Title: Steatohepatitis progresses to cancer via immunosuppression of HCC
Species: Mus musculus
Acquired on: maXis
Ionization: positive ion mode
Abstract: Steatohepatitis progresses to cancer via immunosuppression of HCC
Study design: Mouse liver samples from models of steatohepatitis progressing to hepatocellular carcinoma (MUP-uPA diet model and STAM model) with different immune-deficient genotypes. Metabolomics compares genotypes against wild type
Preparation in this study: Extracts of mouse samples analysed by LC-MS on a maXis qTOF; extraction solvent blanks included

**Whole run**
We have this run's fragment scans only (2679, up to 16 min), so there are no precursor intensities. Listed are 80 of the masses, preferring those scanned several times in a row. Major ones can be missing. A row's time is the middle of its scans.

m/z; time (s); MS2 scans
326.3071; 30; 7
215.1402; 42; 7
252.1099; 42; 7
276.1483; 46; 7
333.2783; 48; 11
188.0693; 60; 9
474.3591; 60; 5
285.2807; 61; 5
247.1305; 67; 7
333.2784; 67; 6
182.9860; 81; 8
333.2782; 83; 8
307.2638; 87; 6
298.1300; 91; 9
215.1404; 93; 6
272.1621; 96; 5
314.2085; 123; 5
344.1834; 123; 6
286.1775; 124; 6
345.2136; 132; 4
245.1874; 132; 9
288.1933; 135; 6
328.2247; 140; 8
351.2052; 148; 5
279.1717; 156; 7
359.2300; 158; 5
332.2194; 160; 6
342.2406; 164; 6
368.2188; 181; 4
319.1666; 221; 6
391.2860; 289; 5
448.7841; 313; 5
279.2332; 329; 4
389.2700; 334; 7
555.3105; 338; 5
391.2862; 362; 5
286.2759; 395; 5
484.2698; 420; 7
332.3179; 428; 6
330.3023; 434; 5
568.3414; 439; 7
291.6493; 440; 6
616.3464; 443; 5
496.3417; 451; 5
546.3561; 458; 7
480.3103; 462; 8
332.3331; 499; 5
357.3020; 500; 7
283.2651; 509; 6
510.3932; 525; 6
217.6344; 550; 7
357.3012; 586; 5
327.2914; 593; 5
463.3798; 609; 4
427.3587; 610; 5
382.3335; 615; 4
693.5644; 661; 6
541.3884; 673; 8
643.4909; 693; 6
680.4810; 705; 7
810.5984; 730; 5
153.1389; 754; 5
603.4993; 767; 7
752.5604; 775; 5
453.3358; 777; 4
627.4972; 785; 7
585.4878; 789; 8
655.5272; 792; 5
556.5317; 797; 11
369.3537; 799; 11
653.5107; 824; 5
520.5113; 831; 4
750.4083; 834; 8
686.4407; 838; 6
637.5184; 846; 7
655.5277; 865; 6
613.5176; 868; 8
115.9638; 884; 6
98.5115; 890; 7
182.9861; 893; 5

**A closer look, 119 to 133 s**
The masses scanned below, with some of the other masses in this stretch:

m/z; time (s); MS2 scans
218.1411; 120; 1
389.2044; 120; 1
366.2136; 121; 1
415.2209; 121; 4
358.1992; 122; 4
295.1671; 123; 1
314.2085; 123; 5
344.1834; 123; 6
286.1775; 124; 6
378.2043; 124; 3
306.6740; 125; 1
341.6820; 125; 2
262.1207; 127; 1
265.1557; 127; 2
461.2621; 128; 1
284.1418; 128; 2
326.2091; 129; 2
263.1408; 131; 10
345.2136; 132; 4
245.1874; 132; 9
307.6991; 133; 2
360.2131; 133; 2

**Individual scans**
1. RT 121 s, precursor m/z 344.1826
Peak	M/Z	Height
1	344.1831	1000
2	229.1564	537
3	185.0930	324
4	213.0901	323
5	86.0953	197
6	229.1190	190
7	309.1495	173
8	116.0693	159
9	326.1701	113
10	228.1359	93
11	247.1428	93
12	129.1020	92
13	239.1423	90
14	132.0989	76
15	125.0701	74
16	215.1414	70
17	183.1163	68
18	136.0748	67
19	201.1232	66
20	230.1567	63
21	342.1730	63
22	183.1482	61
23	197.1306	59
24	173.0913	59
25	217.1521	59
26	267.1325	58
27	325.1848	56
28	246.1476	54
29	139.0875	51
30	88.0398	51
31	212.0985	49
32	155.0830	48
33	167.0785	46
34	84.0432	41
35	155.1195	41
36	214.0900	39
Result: Likely formula C15H25N3O6 ([M+H]+, ion C15H26N3O6+). (p = 0.93).
Fragment ions:
  344.1831 precursor
  326.1701 C15H24N3O5+ (H2O lost)
  267.1325 C13H19N2O4+ (C2H7NO2 lost)
  229.1564 C11H21N2O3+
  229.1190 C10H17N2O4+
  215.1414 C13H17N3+•
  201.1232 C9H17N2O3+
  185.0930 C8H13N2O3+
  183.1163 C14H15+
  173.0913 C7H13N2O3+
  155.0830 C7H11N2O2+
  139.0875 C7H11N2O+
  136.0748 C8H10NO+
  129.1020 C6H13N2O+
  125.0701 C6H9N2O+
  88.0398 C3H6NO2+

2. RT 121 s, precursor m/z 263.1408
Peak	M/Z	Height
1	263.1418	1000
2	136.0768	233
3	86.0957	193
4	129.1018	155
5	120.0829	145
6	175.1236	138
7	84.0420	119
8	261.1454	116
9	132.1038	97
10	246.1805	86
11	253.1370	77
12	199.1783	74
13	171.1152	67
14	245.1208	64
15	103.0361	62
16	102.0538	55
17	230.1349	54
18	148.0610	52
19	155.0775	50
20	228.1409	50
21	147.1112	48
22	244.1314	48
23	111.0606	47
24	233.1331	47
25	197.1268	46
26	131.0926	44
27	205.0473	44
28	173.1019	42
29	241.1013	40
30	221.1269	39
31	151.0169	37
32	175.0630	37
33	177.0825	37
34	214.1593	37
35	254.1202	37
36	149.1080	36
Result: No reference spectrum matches. Formula candidates: C14H19N2O3+, score 0.15. Small ions: 136.0768 C8H10NO+, 86.0957 C5H12N+.

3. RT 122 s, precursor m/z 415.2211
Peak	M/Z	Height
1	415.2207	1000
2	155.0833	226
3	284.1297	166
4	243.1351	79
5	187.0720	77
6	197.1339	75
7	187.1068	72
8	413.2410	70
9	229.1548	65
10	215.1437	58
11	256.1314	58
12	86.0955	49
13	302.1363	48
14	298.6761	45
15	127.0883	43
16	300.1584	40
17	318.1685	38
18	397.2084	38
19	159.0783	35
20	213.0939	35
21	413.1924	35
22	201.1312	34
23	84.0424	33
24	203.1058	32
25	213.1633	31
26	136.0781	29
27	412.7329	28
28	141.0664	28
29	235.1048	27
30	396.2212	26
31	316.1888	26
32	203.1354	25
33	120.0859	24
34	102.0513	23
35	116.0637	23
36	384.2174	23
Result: Likely formula C18H30N4O7 ([M+H]+, ion C18H31N4O7+). (p = 0.92). Likely class: Polypeptides. A better scan would help confirm this.
Candidates for C18H30N4O7 [M+H]+, with the chance of each:
  CC(C)CC(NC(=O)C(CCC(=O)O)NC(=O)CNC(=O)C1CCCN1)C(=O)O (in silico), p=0.06
  CCC(C)C(NC(=O)C(CCC(=O)O)NC(=O)CNC(=O)C1CCCN1)C(=O)O (in silico), p=0.05
  something else, p=0.89
Fragment ions:
  415.2207 precursor
  397.2084 C18H29N4O6+ (H2O lost)
  302.1363 C12H20N3O6+
  284.1297 C17H18NO3+
  243.1351 C11H19N2O4+
  235.1048 C7H15N4O5+
  229.1548 C11H21N2O3+
  215.1437 C15H19O+
  213.1633 C16H21+
  197.1339 C15H17+
  187.1068 C8H15N2O3+
  187.0720 C7H11N2O4+
  159.0783 C9H9N3+•
  141.0664 C6H9N2O2+
  86.0955 C5H12N+

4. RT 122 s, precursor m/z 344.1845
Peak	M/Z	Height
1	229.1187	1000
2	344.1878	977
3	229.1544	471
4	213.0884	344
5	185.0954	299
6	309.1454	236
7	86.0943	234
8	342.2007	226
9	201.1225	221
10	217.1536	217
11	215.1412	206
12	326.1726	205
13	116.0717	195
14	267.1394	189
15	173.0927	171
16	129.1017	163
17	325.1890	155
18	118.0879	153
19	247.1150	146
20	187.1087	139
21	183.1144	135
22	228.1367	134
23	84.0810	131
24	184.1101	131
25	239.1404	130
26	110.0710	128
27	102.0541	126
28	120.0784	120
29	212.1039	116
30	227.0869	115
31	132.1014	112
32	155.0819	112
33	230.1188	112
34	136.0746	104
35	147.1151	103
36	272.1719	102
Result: Likely formula C15H25N3O6 ([M+H]+, ion C15H26N3O6+). A better scan would help confirm this. (p = 0.90).
Fragment ions:
  326.1726 C15H24N3O5+ (H2O lost)
  309.1454 C15H21N2O5+ (H2O + NH3 lost)
  239.1404 C12H19N2O3+
  230.1188 C14H16NO2+
  229.1544 C11H21N2O3+
  229.1187 C10H17N2O4+
  217.1536 C10H21N2O3+
  215.1412 C13H17N3+•
  213.0884 C9H13N2O4+
  212.1039 C9H14N3O3+
  201.1225 C9H17N2O3+
  187.1087 C8H15N2O3+
  183.1144 C9H15N2O2+
  173.0927 C7H13N2O3+
  155.0819 C7H11N2O2+
  132.1014 C6H14NO2+
  129.1017 C6H13N2O+
  116.0717 C5H10NO2+
  110.0710 C5H8N3+
  102.0541 C4H8NO2+
  84.0810 C5H10N+

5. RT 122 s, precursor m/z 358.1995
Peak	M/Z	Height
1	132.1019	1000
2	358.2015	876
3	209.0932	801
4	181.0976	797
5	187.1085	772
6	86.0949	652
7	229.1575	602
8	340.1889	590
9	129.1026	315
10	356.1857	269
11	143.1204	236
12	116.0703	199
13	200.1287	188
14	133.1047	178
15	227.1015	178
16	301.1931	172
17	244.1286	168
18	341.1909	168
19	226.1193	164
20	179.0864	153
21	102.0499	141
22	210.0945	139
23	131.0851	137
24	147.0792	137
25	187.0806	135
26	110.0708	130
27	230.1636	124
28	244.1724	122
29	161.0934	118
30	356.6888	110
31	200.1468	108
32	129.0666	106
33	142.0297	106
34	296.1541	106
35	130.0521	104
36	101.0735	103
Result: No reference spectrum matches. Formula candidates: C16H28N3O6+, score 0.29. Precursor loses H2O to 340.1889, C5H7NO3 to 229.1575. Small ions: 116.0703 C5H10NO2+.

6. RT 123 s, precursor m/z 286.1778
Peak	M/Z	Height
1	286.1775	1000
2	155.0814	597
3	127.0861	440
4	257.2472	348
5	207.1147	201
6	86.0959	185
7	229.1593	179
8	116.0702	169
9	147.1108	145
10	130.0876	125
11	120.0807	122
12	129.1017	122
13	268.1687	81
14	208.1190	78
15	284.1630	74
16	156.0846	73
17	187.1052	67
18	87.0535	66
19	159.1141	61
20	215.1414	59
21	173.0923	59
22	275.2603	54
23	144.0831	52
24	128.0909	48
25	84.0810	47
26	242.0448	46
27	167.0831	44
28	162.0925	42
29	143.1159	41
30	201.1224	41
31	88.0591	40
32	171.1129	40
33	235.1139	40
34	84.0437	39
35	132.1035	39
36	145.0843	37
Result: Likely formula C13H23N3O4 ([M+H]+, ion C13H24N3O4+). A better scan would help confirm this. (p = 0.93).
Candidates for C13H23N3O4 [M+H]+, with the chance of each:
  Gly-Leu-Pro, CC(C)CC(NC(=O)CN)C(=O)N1CCCC1C(=O)O, p=0.07
  Gly-Ile-Pro, CCC(C)C(NC(=O)CN)C(=O)N1CCCC1C(=O)O, p=0.05
  something else, p=0.88
Fragment ions:
  286.1775 precursor
  207.1147 C11H15N2O2+
  201.1224 C9H17N2O3+ (C4H7NO lost)
  173.0923 C7H13N2O3+
  171.1129 C8H15N2O2+
  167.0831 C8H11N2O2+
  162.0925 C10H12NO+
  159.1141 C7H15N2O2+
  155.0814 C7H11N2O2+
  130.0876 C6H12NO2+
  129.1017 C6H13N2O+
  127.0861 C6H11N2O+
  120.0807 C8H10N+
  116.0702 C5H10NO2+
  86.0959 C5H12N+
  84.0810 C5H10N+
  84.0437 C4H6NO+

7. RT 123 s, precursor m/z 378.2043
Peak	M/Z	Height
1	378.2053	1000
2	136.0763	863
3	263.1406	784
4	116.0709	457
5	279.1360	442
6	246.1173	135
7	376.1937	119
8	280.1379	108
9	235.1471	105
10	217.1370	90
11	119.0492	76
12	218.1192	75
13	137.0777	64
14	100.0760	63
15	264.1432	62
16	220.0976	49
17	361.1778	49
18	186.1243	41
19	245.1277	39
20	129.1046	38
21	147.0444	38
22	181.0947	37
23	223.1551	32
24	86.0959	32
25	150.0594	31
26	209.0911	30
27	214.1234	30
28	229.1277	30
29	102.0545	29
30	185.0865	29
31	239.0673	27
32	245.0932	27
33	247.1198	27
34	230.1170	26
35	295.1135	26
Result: Tentatively Val-Tyr-Pro, CC(C)C(N)C(=O)NC(Cc1ccc(O)cc1)C(=O)N1CCCC1C(=O)O or a related isomer (C19H27N3O5, [M+H]+). (p = 0.52). Likely class: Carboxylic acids and derivatives.
Candidates for C19H27N3O5 [M+H]+, with the chance of each:
  Val-Tyr-Pro, CC(C)C(N)C(=O)NC(Cc1ccc(O)cc1)C(=O)N1CCCC1C(=O)O, p=0.13
  NCCCCC(=O)NC(Cc1ccc(O)cc1)C(=O)N1CCCC1C(=O)O (in silico), p=0.11
  Tyr-Val-Pro, CC(C)C(NC(=O)C(N)Cc1ccc(O)cc1)C(=O)N1CCCC1C(=O)O, p=0.07
  something else, p=0.69
Fragment ions:
  378.2053 precursor
  361.1778 C19H25N2O5+ (NH3 lost)
  279.1360 C14H19N2O4+ (C5H9NO lost)
  263.1406 C14H19N2O3+
  246.1173 C17H14N2+•
  245.1277 C14H17N2O2+
  235.1471 C18H19+
  220.0976 C12H14NO3+
  218.1192 C13H16NO2+
  186.1243 C8H16N3O2+
  147.0444 C9H7O2+
  136.0763 C8H10NO+
  119.0492 C8H7O+
  116.0709 C5H10NO2+
  100.0760 C5H10NO+

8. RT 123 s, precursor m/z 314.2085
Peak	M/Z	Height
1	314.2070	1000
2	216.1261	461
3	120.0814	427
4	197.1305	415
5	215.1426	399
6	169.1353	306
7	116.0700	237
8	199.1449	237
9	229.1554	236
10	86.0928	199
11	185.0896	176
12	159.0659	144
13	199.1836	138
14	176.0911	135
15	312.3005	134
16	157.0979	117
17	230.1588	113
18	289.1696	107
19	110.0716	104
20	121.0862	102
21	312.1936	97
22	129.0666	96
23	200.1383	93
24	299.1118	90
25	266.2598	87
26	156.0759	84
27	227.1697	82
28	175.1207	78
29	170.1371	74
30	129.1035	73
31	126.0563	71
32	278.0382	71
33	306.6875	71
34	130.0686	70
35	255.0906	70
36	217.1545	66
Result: Tentative composition C15H28N3O4+. (p = 0.55).
Candidates for C15H27N3O4 [M+H]+, with the chance of each:
  Val-Pro-Val, CC(C)C(N)C(=O)N1CCCC1C(=O)NC(C(=O)O)C(C)C, p=0.21
  Pro-Val-Val, CC(C)C(NC(=O)C(NC(=O)C1CCCN1)C(C)C)C(=O)O, p=0.04
  something else, p=0.75
Fragment ions:
  314.2070 precursor
  229.1554 C11H21N2O3+ (C4H7NO lost)
  217.1545 C10H21N2O3+ (C5H7NO lost)
  216.1261 C13H16N2O+•
  215.1426 C13H17N3+•
  200.1383 C9H18N3O2+
  199.1449 C10H19N2O2+
  176.0911 C7H14NO4+
  159.0659 C7H11O4+
  157.0979 C7H13N2O2+
  129.1035 C6H13N2O+
  129.0666 C5H9N2O2+
  126.0563 C6H8NO2+
  120.0814 C8H10N+
  116.0700 C5H10NO2+
  110.0716 C5H8N3+

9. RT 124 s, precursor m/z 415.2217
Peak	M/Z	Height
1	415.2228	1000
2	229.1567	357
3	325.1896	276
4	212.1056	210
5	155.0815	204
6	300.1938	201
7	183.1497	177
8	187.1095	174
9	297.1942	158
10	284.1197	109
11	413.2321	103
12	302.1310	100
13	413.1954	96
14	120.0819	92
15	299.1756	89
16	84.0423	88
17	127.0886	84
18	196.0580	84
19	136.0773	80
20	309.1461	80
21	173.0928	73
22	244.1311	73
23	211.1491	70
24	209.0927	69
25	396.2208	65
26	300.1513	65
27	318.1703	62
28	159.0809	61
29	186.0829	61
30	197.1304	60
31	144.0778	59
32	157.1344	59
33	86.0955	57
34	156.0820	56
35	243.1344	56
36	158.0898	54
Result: Likely formula C18H30N4O7 ([M+H]+, ion C18H31N4O7+). A better scan would help confirm this. (p = 0.89).
Fragment ions:
  415.2228 precursor
  309.1461 C15H21N2O5+
  299.1756 C15H25NO5+•
  243.1344 C11H19N2O4+
  229.1567 C11H21N2O3+
  211.1491 C16H19+
  209.0927 C10H13N2O3+
  187.1095 C8H15N2O3+
  183.1497 C10H19N2O+
  173.0928 C7H13N2O3+
  159.0809 C11H11O+
  157.1344 C8H17N2O+
  155.0815 C7H11N2O2+
  144.0778 C5H10N3O2+
  120.0819 C8H10N+
  86.0955 C5H12N+

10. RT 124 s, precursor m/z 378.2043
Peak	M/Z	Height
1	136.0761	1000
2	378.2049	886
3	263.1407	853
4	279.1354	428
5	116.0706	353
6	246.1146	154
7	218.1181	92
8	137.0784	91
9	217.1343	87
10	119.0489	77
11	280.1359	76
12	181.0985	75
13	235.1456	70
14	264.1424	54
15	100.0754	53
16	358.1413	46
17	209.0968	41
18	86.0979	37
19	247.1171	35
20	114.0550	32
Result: Tentatively Val-Tyr-Pro, CC(C)C(N)C(=O)NC(Cc1ccc(O)cc1)C(=O)N1CCCC1C(=O)O or a related isomer (C19H27N3O5, [M+H]+). (p = 0.52). Likely class: Carboxylic acids and derivatives.
Candidates for C19H27N3O5 [M+H]+, with the chance of each:
  Val-Tyr-Pro, CC(C)C(N)C(=O)NC(Cc1ccc(O)cc1)C(=O)N1CCCC1C(=O)O, p=0.13
  NCCCCC(=O)NC(Cc1ccc(O)cc1)C(=O)N1CCCC1C(=O)O (in silico), p=0.11
  Tyr-Val-Pro, CC(C)C(NC(=O)C(N)Cc1ccc(O)cc1)C(=O)N1CCCC1C(=O)O, p=0.07
  something else, p=0.69
Fragment ions:
  279.1354 C14H19N2O4+ (C5H9NO lost)
  263.1407 C14H19N2O3+
  246.1146 C14H16NO3+
  235.1456 C13H19N2O2+
  218.1181 C13H16NO2+
  217.1343 C13H17N2O+
  181.0985 C9H13N2O2+
  136.0761 C8H10NO+
  119.0489 C8H7O+
  116.0706 C5H10NO2+
  100.0754 C5H10NO+

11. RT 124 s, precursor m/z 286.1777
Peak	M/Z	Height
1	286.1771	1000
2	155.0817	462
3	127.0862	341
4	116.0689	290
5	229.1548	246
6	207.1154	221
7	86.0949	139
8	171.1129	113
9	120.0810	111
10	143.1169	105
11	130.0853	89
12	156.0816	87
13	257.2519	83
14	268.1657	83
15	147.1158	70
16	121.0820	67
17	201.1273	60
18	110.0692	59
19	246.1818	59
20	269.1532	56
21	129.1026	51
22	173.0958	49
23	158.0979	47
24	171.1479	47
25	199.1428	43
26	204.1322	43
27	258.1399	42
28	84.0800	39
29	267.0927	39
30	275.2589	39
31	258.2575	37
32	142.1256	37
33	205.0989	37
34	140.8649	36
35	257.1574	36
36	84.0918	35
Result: Likely formula C13H23N3O4 ([M+H]+, ion C13H24N3O4+). A better scan would help confirm this. (p = 0.89).
Fragment ions:
  286.1771 precursor
  268.1657 C13H22N3O3+ (H2O lost)
  229.1548 C11H21N2O3+ (C2H3NO lost)
  205.0989 C11H13N2O2+
  201.1273 C12H15N3+•
  173.0958 C12H13O+
  171.1129 C8H15N2O2+
  158.0979 C11H12N+
  156.0816 C11H10N+
  155.0817 C7H11N2O2+
  130.0853 C6H12NO2+
  129.1026 C6H13N2O+
  127.0862 C6H11N2O+
  120.0810 C8H10N+
  84.0800 C5H10N+

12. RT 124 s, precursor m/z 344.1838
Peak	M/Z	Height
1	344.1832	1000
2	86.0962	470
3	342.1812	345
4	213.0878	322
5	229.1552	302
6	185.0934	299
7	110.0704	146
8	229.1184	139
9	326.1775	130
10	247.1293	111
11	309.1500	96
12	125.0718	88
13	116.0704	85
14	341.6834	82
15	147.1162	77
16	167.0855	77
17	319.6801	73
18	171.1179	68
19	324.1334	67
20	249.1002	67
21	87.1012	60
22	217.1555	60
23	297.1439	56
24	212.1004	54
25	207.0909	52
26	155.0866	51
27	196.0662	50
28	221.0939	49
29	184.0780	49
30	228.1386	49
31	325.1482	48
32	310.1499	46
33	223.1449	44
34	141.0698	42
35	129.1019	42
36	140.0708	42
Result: Likely formula C15H25N3O6 ([M+H]+, ion C15H26N3O6+). A better scan would help confirm this. (p = 0.72).
Candidates for C15H25N3O6 [M+H]+, with the chance of each:
  Asp-Pro-Ile, CCC(C)C(NC(=O)C1CCCN1C(=O)C(N)CC(=O)O)C(=O)O, p=0.14
  Asp-Pro-Leu, CC(C)CC(NC(=O)C1CCCN1C(=O)C(N)CC(=O)O)C(=O)O, p=0.04
  something else, p=0.82
Fragment ions:
  344.1832 precursor
  297.1439 C14H21N2O5+ (CH5NO lost)
  249.1002 C13H15NO4+•
  247.1293 C10H19N2O5+ (C5H7NO lost)
  229.1552 C11H21N2O3+
  229.1184 C10H17N2O4+
  223.1449 C12H19N2O2+
  217.1555 C10H21N2O3+
  213.0878 C9H13N2O4+
  207.0909 C11H13NO3+•
  185.0934 C8H13N2O3+
  171.1179 C13H15+
  167.0855 C13H11+
  155.0866 C12H11+
  147.1162 C11H15+
  141.0698 C11H9+
  140.0708 C7H10NO2+
  129.1019 C6H13N2O+
  125.0718 C6H9N2O+
  116.0704 C5H10NO2+
  110.0704 C5H8N3+
  86.0962 C5H12N+

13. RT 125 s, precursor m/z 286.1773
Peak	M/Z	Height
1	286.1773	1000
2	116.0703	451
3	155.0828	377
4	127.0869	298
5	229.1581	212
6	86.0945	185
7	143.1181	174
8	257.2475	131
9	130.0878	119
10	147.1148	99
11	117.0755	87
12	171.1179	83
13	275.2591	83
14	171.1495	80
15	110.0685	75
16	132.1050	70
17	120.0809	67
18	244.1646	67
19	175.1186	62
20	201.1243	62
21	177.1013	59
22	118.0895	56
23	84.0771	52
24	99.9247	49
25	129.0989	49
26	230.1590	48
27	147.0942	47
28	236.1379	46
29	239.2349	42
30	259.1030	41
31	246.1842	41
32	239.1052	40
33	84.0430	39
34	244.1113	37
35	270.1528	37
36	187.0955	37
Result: Likely formula C13H23N3O4 ([M+H]+, ion C13H24N3O4+). (p = 0.89).
Candidates for C13H23N3O4 [M+H]+, with the chance of each:
  CC(C)CC(N)C(=O)NCC(=O)N1CCCC1C(=O)O, p=0.10
  Gly-Leu-Pro, CC(C)CC(NC(=O)CN)C(=O)N1CCCC1C(=O)O, p=0.08
  Gly-Ile-Pro, CCC(C)C(NC(=O)CN)C(=O)N1CCCC1C(=O)O, p=0.07
  something else, p=0.75
Fragment ions:
  286.1773 precursor
  244.1646 C11H22N3O3+ (C2H2O lost)
  201.1243 C9H17N2O3+ (C4H7NO lost)
  177.1013 C10H13N2O+
  171.1495 C9H19N2O+
  155.0828 C7H11N2O2+
  143.1181 C7H15N2O+
  127.0869 C6H11N2O+
  120.0809 C8H10N+
  116.0703 C5H10NO2+

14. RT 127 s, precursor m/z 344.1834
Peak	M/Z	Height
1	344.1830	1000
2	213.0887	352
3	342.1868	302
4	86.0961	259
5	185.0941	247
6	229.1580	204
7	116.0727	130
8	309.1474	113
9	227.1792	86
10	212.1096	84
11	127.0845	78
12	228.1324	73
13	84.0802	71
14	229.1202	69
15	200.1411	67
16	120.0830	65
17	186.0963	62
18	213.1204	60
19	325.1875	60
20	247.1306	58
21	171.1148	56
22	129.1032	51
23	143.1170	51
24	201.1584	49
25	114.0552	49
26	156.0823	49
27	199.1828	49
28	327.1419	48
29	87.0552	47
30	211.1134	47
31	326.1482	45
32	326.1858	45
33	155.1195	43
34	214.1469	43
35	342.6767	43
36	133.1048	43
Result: Tentative composition C15H26N3O6+. A better scan would help confirm this. (p = 0.78).
Fragment ions:
  344.1830 precursor
  326.1482 C15H22N2O6+•
  309.1474 C15H21N2O5+ (H2O + NH3 lost)
  247.1306 C10H19N2O5+ (C5H7NO lost)
  229.1580 C14H19N3+•
  229.1202 C10H17N2O4+
  214.1469 C14H18N2+•
  213.0887 C9H13N2O4+
  185.0941 C11H11N3+•
  156.0823 C11H10N+
  129.1032 C6H13N2O+
  114.0552 C5H8NO2+
  87.0552 C3H7N2O+
  86.0961 C5H12N+
  84.0802 C5H10N+

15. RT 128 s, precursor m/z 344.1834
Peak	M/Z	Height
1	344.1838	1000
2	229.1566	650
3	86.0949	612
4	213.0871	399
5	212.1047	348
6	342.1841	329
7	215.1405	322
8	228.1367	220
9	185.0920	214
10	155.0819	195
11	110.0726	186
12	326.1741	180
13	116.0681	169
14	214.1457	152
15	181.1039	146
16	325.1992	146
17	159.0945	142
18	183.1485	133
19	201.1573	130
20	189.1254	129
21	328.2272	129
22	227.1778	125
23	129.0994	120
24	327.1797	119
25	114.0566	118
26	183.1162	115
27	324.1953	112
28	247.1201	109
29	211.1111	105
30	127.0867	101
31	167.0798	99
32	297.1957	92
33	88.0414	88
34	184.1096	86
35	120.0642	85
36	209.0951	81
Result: Tentative composition C15H26N3O6+. (p = 0.55).
Candidates for C15H25N3O6 [M+H]+, with the chance of each:
  Asp-Pro-Ile, CCC(C)C(NC(=O)C1CCCN1C(=O)C(N)CC(=O)O)C(=O)O, p=0.21
  Asp-Pro-Leu, CC(C)CC(NC(=O)C1CCCN1C(=O)C(N)CC(=O)O)C(=O)O, p=0.06
  something else, p=0.73
Fragment ions:
  344.1838 precursor
  327.1797 C15H25N3O5+•
  326.1741 C15H24N3O5+ (H2O lost)
  247.1201 C14H17NO3+•
  229.1566 C11H21N2O3+
  215.1405 C10H19N2O3+
  214.1457 C11H20NO3+
  213.0871 C9H13N2O4+
  211.1111 C13H13N3+•
  209.0951 C13H11N3+•
  189.1254 C11H15N3+•
  185.0920 C8H13N2O3+
  183.1485 C10H19N2O+
  183.1162 C14H15+
  155.0819 C7H11N2O2+
  127.0867 C6H11N2O+

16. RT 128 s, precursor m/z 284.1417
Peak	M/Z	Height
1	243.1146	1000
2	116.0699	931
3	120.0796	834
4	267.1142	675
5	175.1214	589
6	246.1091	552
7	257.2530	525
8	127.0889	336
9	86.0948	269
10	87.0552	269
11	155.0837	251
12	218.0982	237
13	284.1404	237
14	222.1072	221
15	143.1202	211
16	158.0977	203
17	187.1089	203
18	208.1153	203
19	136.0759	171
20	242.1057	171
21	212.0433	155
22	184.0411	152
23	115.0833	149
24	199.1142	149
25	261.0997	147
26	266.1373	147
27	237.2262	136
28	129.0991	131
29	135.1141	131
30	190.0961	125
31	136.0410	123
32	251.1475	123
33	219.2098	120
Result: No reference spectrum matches. No formula scored well. Precursor loses NH3 to 267.1142. Small ions: 158.0977 C11H12N+, 116.0699 C5H10NO2+, 87.0552 C3H7N2O+.

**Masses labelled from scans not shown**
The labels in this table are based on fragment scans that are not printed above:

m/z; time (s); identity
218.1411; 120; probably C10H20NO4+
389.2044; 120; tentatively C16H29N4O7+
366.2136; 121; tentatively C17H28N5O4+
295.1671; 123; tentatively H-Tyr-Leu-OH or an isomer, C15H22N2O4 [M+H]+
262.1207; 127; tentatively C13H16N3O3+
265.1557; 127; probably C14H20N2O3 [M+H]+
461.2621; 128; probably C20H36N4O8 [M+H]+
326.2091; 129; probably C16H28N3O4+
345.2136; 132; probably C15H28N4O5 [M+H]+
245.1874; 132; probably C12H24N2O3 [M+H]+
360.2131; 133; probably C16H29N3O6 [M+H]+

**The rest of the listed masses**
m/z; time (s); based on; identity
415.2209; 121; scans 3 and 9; probably C18H30N4O7 [M+H]+
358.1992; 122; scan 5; unknown
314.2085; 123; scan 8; tentatively C15H28N3O4+
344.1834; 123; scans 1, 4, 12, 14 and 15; probably C15H25N3O6 [M+H]+
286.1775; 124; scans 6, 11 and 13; probably C13H23N3O4 [M+H]+
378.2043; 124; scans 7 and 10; tentatively Val-Tyr-Pro or an isomer, C19H27N3O5 [M+H]+
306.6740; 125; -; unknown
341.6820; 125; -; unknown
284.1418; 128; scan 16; unknown
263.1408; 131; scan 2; unknown
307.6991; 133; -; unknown